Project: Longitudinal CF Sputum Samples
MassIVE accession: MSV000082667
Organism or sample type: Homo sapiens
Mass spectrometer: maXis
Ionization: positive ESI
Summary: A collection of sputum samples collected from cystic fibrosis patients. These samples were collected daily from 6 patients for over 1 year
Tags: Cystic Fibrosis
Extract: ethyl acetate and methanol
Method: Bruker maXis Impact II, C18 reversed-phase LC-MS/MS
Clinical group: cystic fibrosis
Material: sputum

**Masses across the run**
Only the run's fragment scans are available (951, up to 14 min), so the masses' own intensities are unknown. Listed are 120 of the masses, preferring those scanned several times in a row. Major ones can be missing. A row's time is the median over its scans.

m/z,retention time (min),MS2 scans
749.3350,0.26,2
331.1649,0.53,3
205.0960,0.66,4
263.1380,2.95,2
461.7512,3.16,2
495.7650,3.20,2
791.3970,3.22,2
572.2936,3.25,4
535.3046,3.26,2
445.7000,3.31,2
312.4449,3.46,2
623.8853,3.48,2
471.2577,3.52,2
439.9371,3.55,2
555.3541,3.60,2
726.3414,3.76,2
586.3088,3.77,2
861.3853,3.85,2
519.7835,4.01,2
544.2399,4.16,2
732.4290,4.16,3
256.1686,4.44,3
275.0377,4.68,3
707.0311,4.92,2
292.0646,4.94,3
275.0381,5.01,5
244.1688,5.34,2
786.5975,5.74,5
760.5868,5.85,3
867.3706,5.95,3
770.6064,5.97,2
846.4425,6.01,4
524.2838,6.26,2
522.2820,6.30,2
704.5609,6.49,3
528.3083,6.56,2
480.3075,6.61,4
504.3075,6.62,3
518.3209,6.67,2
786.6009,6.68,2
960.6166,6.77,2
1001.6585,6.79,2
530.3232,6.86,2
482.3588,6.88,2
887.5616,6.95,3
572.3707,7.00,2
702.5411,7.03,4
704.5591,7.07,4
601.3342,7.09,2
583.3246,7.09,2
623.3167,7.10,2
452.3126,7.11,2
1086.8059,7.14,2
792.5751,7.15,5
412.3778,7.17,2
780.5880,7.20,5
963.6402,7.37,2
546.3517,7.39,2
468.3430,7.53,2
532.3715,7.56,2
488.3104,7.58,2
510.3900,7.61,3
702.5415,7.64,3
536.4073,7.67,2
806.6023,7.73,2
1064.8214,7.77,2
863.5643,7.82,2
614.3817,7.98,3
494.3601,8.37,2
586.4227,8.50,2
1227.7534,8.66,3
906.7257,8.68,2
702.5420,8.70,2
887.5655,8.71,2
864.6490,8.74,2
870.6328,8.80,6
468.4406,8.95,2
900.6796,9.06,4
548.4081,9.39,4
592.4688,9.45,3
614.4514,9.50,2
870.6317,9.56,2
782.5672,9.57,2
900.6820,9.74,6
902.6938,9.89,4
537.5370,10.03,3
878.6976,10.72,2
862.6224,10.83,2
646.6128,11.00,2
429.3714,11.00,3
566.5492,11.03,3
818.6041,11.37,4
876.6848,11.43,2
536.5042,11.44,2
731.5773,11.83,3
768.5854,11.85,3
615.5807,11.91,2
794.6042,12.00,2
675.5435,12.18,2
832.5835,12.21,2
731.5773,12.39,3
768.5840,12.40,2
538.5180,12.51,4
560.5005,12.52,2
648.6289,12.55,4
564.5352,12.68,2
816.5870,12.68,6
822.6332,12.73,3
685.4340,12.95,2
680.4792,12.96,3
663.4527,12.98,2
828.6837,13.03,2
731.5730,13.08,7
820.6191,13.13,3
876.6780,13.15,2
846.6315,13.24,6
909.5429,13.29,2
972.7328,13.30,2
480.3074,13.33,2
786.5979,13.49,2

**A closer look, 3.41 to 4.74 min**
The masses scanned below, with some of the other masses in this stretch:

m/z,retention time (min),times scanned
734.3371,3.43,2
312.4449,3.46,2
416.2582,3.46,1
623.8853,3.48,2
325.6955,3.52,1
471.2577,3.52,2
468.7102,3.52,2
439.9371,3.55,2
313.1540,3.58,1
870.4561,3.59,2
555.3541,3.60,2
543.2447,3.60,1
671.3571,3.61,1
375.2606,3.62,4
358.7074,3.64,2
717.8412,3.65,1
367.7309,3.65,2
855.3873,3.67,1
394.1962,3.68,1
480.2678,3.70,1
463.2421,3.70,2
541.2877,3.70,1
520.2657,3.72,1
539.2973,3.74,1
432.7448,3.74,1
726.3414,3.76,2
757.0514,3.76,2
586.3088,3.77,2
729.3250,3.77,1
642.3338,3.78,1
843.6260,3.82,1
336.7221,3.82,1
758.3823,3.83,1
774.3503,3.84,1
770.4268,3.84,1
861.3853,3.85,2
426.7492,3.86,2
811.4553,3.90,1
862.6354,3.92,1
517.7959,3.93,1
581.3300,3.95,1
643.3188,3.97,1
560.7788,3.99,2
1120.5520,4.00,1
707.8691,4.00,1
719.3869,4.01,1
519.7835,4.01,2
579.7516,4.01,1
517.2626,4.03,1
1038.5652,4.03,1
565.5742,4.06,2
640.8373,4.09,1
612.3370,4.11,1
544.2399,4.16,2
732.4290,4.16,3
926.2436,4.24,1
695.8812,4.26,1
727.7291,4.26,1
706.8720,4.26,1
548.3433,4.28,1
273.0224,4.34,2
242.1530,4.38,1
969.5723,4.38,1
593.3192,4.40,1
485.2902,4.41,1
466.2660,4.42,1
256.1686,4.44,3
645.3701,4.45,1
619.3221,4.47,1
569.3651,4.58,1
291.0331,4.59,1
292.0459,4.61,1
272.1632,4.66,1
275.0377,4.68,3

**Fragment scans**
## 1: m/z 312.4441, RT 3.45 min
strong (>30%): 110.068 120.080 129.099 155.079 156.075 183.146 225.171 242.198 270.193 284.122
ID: No formula scored well. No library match.

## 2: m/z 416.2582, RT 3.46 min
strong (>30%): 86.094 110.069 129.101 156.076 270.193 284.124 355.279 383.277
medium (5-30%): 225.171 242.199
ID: No formula scored well. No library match.

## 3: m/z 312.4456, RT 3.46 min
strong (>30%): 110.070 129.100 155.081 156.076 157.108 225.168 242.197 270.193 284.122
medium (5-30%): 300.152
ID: No formula scored well. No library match.

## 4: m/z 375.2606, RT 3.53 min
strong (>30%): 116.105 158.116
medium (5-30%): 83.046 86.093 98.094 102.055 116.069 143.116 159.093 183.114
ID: Fragments with one fitting formula: 116.069 C5H10NO2+, 102.055 C4H8NO2+, 98.094 C6H12N+. No formula scored well. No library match.

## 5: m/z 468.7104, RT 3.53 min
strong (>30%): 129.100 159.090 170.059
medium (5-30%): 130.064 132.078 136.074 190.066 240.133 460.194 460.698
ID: Fragments with one fitting formula: 159.090 C10H11N2+, 130.064 C9H8N+. Often a marker: 159.090 (tryptophan immonium), 130.064 (indole methylene); isomers are possible. No formula scored well. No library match.

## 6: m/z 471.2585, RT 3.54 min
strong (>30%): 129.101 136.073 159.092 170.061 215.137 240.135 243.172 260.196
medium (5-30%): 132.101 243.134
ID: No formula scored well. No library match.

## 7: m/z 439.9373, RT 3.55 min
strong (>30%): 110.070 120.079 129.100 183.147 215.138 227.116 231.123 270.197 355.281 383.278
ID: Fragments with one fitting formula: 120.079 C8H10N+. Often a marker: 120.079 (phenylalanine immonium); isomers are possible. No formula scored well. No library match.

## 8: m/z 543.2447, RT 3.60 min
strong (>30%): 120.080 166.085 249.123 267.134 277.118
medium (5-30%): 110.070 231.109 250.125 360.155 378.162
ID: Likely formula C27H34N4O8 ([M+H]+, ion C27H35N4O8+). Estimated probability 0.92.
Structure candidates for C27H34N4O8 [M+H]+, most likely first: 0.16 CC(O)C(NC(=O)C(CCC(=O)O)NC(=O)C(N)Cc1ccccc1)C(=O)NC(Cc1ccccc1)C(=O)O (in silico); 0.84 not listed
Peak assignments: 110.070 = C5H8N3+; 120.080 = C8H10N+; 166.085 = C9H12NO2+; 231.109 = C13H15N2O2+; 360.155 = C23H22NO3+ (loss of C4H13N3O5); 378.162 = C18H24N3O6+ (loss of C9H11NO2)

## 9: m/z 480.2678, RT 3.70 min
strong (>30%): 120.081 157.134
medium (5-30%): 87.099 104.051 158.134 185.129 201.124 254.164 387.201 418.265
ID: Fragments with one fitting formula: 120.081 C8H10N+. Often a marker: 120.081 (phenylalanine immonium); isomers are possible. No formula scored well. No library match.

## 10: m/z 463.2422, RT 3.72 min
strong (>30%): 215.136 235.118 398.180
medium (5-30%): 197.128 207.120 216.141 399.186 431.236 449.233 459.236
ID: No formula scored well. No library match.

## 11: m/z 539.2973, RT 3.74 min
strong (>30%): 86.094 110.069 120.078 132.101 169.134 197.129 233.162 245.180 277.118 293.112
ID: Ion formula probably C26H41N4O8+. What was isolated is the M+2 isotope of that ion. Estimated probability 0.51.

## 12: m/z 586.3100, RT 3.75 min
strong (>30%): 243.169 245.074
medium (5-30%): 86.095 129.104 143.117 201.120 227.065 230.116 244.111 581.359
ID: Fragments with one fitting formula: 143.117 C7H15N2O+, 86.095 C5H12N+. No formula scored well. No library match.

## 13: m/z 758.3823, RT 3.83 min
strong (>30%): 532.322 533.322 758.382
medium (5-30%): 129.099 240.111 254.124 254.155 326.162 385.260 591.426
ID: No formula scored well. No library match.

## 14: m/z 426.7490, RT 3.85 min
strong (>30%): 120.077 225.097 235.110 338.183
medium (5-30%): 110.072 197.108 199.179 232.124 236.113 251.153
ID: No formula scored well. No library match.

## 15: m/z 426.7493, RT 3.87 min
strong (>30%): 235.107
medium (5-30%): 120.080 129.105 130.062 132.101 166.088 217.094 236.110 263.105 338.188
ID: Fragments with one fitting formula: 132.101 C6H14NO2+, 120.080 C8H10N+. Often a marker: 120.080 (phenylalanine immonium); isomers are possible. No formula scored well. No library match.

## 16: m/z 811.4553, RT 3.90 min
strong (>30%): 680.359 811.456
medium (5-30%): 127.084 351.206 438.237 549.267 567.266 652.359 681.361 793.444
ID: Ion formula probably C37H63N8O12+. Another ion of the same compound would help confirm this. Estimated probability 0.80.
Peak assignments: 549.267 = C29H41O10+; 567.266 = C20H39N8O11+; 811.456 = precursor

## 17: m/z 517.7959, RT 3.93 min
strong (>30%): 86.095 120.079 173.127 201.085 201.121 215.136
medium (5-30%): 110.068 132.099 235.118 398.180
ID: Fragments with one fitting formula: 120.079 C8H10N+, 86.095 C5H12N+. Often a marker: 120.079 (phenylalanine immonium), 86.095 (leucine or isoleucine immonium); isomers are possible. No formula scored well. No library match.

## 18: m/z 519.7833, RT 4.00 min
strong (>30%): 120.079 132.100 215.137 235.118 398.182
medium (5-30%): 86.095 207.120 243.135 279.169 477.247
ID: Fragments with one fitting formula: 120.079 C8H10N+, 86.095 C5H12N+. Often a marker: 120.079 (phenylalanine immonium), 86.095 (leucine or isoleucine immonium); isomers are possible. No formula scored well. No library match.

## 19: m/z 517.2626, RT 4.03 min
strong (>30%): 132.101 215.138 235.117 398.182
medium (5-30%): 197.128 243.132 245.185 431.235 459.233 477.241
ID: No formula scored well. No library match.

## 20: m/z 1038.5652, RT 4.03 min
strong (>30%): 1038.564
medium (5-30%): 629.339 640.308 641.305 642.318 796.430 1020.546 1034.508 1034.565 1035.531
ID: Losses from the precursor: H2O to 1020.546. No formula scored well. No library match.

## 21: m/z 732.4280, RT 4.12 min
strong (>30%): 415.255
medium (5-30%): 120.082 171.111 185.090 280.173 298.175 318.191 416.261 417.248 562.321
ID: Likely formula C36H57N7O9 ([M+H]+, ion C36H58N7O9+). A better scan would help confirm this. Estimated probability 0.85.
Peak assignments: 171.111 = C8H15N2O2+; 185.090 = C8H13N2O3+; 415.255 = C24H35N2O4+

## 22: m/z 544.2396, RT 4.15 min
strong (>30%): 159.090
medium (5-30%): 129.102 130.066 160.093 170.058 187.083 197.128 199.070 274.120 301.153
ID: Ion formula probably C26H34N5O8+. A better scan would help confirm this. Estimated probability 0.78.
Peak assignments: 129.102 = C6H13N2O+; 159.090 = C10H11N2+; 170.058 = C11H8NO+; 197.128 = C10H17N2O2+; 199.070 = C8H11N2O4+; 274.120 = C19H16NO+; 301.153 = C17H21N2O3+

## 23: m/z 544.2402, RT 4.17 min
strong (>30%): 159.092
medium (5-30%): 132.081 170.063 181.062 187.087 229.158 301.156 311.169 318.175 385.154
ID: Ion formula probably C26H34N5O8+. A better scan would help confirm this.

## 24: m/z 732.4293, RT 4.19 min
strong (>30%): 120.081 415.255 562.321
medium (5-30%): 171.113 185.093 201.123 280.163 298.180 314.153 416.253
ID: Likely formula C36H57N7O9 ([M+H]+, ion C36H58N7O9+). A better scan would help confirm this. Estimated probability 0.86.
Peak assignments: 185.093 = C11H11N3+•; 201.123 = C12H15N3+•; 280.163 = C14H22N3O3+; 298.180 = C8H24N7O5+; 415.255 = C24H35N2O4+

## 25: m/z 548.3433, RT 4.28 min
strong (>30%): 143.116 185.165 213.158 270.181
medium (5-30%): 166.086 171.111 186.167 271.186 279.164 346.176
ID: Ion formula probably C28H46N5O6+. A better scan would help confirm this. Estimated probability 0.77.
Peak assignments: 143.116 = C7H15N2O+; 171.111 = C8H15N2O2+; 213.158 = C11H21N2O2+; 279.164 = C10H23N4O5+; 346.176 = C20H26O5+•

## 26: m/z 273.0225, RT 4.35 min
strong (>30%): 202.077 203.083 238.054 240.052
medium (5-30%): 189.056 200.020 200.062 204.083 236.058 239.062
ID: Candidate ion formulas, none certain: C16H11Cl2+ 0.45. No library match.

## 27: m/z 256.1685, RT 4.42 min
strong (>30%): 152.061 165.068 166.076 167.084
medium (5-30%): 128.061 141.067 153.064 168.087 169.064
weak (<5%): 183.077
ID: Ion formula C17H22NO+; adduct and structure open. Estimated probability 1.00. Class: Benzene and substituted derivatives.
Peak assignments: 141.067 = C11H9+ (loss of C6H13NO); 152.061 = C12H8+•; 166.076 = C13H10+•; 167.084 = C13H11+ (loss of C4H11NO); 169.064 = C12H9O+ (loss of C5H13N)

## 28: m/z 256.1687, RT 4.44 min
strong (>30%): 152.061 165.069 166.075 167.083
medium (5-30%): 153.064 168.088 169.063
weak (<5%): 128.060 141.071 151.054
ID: Ion formula C17H22NO+; adduct and structure open. Estimated probability 1.00. Class: Benzene and substituted derivatives.
Peak assignments: 152.061 = C12H8+•; 167.083 = C13H11+ (loss of C4H11NO); 169.063 = C12H9O+ (loss of C5H13N)

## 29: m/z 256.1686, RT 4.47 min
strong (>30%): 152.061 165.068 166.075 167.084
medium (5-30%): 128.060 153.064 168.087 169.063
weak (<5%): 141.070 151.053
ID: Ion formula C17H22NO+; adduct and structure open. Estimated probability 1.00. Class: Benzene and substituted derivatives.
Peak assignments: 152.061 = C12H8+•; 166.075 = C13H10+•; 167.084 = C13H11+ (loss of C4H11NO); 169.063 = C12H9O+ (loss of C5H13N)

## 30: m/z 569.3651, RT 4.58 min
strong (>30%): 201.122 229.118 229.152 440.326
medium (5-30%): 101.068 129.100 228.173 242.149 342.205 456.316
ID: Ion formula probably C27H49N6O7+. A better scan would help confirm this. Estimated probability 0.80.
Peak assignments: 129.100 = C6H13N2O+; 201.122 = C9H17N2O3+; 228.173 = C16H22N+; 229.152 = C11H21N2O3+; 242.149 = C11H20N3O3+

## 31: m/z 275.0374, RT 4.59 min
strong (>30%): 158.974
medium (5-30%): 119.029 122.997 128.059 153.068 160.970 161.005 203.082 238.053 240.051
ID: Ion formula probably C16H13Cl2+. A better scan would help confirm this.

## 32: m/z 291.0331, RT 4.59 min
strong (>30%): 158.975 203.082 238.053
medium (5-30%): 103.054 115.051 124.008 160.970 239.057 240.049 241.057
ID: Likely formula C16H12Cl2O ([M+H]+, ion C16H13Cl2O+). Estimated probability 0.81.
Structure candidates for C16H12Cl2O [M+H]+, most likely first: 0.36 4-(3,4-dichlorophenyl)-3,4-dihydro-2H-naphthalen-1-one, O=C1CCC(c2ccc(Cl)c(Cl)c2)c2ccccc21; 0.07 4-(2,3-dichlorophenyl)-3,4-dihydro-2H-naphthalen-1-one, O=C1CCC(c2cccc(Cl)c2Cl)c2ccccc21; 0.04 4-(2,4-dichlorophenyl)-3,4-dihydro-2H-naphthalen-1-one, O=C1CCC(c2ccc(Cl)cc2Cl)c2ccccc21; 0.03 2-[(3,4-dichlorophenyl)methyl]-2,3-dihydroinden-1-one, O=C1c2ccccc2CC1Cc1ccc(Cl)c(Cl)c1; 0.50 not listed
Peak assignments: 103.054 = C8H7+ (loss of C8H6Cl2O); 158.975 = C7H5Cl2+ (loss of C9H8O); 203.082 = C16H11+; 238.053 = C16H11Cl+•

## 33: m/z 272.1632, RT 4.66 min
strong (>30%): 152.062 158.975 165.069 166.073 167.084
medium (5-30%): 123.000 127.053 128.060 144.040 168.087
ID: Fragments with one fitting formula: 127.053 C10H7+. No formula scored well. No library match.

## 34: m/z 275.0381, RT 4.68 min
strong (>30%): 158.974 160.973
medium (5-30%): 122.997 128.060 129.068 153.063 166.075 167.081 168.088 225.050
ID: Ion formula probably C16H13Cl2+. Estimated probability 0.65.
Peak assignments: 122.997 = C7H4Cl+ (loss of C9H9Cl); 128.060 = C10H8+•; 129.068 = C10H9+ (loss of C6H4Cl2); 158.974 = C7H5Cl2+ (loss of C9H8)

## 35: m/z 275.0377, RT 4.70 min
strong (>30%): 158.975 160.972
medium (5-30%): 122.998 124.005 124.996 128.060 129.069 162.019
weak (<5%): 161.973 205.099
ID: Ion formula probably C16H13Cl2+. Estimated probability 0.65.
Peak assignments: 122.998 = C7H4Cl+ (loss of C9H9Cl); 128.060 = C10H8+•; 129.069 = C10H9+ (loss of C6H4Cl2); 158.975 = C7H5Cl2+ (loss of C9H8); 205.099 = C16H13+ (loss of Cl2)

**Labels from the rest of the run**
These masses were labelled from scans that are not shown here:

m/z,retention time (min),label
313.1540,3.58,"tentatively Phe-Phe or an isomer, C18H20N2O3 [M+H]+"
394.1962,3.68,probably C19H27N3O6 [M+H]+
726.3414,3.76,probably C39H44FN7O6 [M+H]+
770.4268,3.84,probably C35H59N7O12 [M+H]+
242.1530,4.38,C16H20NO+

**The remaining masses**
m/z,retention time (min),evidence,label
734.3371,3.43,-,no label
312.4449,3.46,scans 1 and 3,no label
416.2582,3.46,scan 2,no label
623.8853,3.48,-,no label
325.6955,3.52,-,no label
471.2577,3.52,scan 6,no label
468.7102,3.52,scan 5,no label
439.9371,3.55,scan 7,no label
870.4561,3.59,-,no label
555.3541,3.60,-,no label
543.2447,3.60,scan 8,probably C27H34N4O8 [M+H]+
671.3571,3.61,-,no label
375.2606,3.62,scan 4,no label
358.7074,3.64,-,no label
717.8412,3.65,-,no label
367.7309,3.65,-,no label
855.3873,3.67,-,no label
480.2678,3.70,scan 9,no label
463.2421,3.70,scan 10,no label
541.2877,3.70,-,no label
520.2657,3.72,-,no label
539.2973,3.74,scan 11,perhaps an isotope peak of C26H41N4O8+
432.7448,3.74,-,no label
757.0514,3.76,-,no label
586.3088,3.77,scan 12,no label
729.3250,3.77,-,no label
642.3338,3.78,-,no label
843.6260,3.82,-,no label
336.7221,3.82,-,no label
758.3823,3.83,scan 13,no label
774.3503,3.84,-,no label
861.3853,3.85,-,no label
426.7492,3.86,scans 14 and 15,no label
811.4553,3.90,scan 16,tentatively C37H63N8O12+
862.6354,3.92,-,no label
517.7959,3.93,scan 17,no label
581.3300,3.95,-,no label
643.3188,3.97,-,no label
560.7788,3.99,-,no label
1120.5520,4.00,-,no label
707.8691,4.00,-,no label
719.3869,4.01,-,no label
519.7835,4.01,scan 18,no label
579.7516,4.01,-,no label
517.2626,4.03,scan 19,no label
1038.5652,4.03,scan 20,no label
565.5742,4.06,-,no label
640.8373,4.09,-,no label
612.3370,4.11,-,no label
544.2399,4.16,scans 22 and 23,tentatively C26H34N5O8+
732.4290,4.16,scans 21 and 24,probably C36H57N7O9 [M+H]+
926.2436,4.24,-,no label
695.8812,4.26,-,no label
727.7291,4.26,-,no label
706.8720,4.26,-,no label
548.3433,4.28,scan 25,tentatively C28H46N5O6+
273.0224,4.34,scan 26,no label
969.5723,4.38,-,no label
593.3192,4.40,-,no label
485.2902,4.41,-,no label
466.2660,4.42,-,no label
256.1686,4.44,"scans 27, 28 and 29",C17H22NO+
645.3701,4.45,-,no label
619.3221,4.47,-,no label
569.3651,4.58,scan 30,tentatively C27H49N6O7+
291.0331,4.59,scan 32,probably C16H12Cl2O [M+H]+
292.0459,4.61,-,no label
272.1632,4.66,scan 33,no label
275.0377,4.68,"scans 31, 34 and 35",tentatively C16H13Cl2+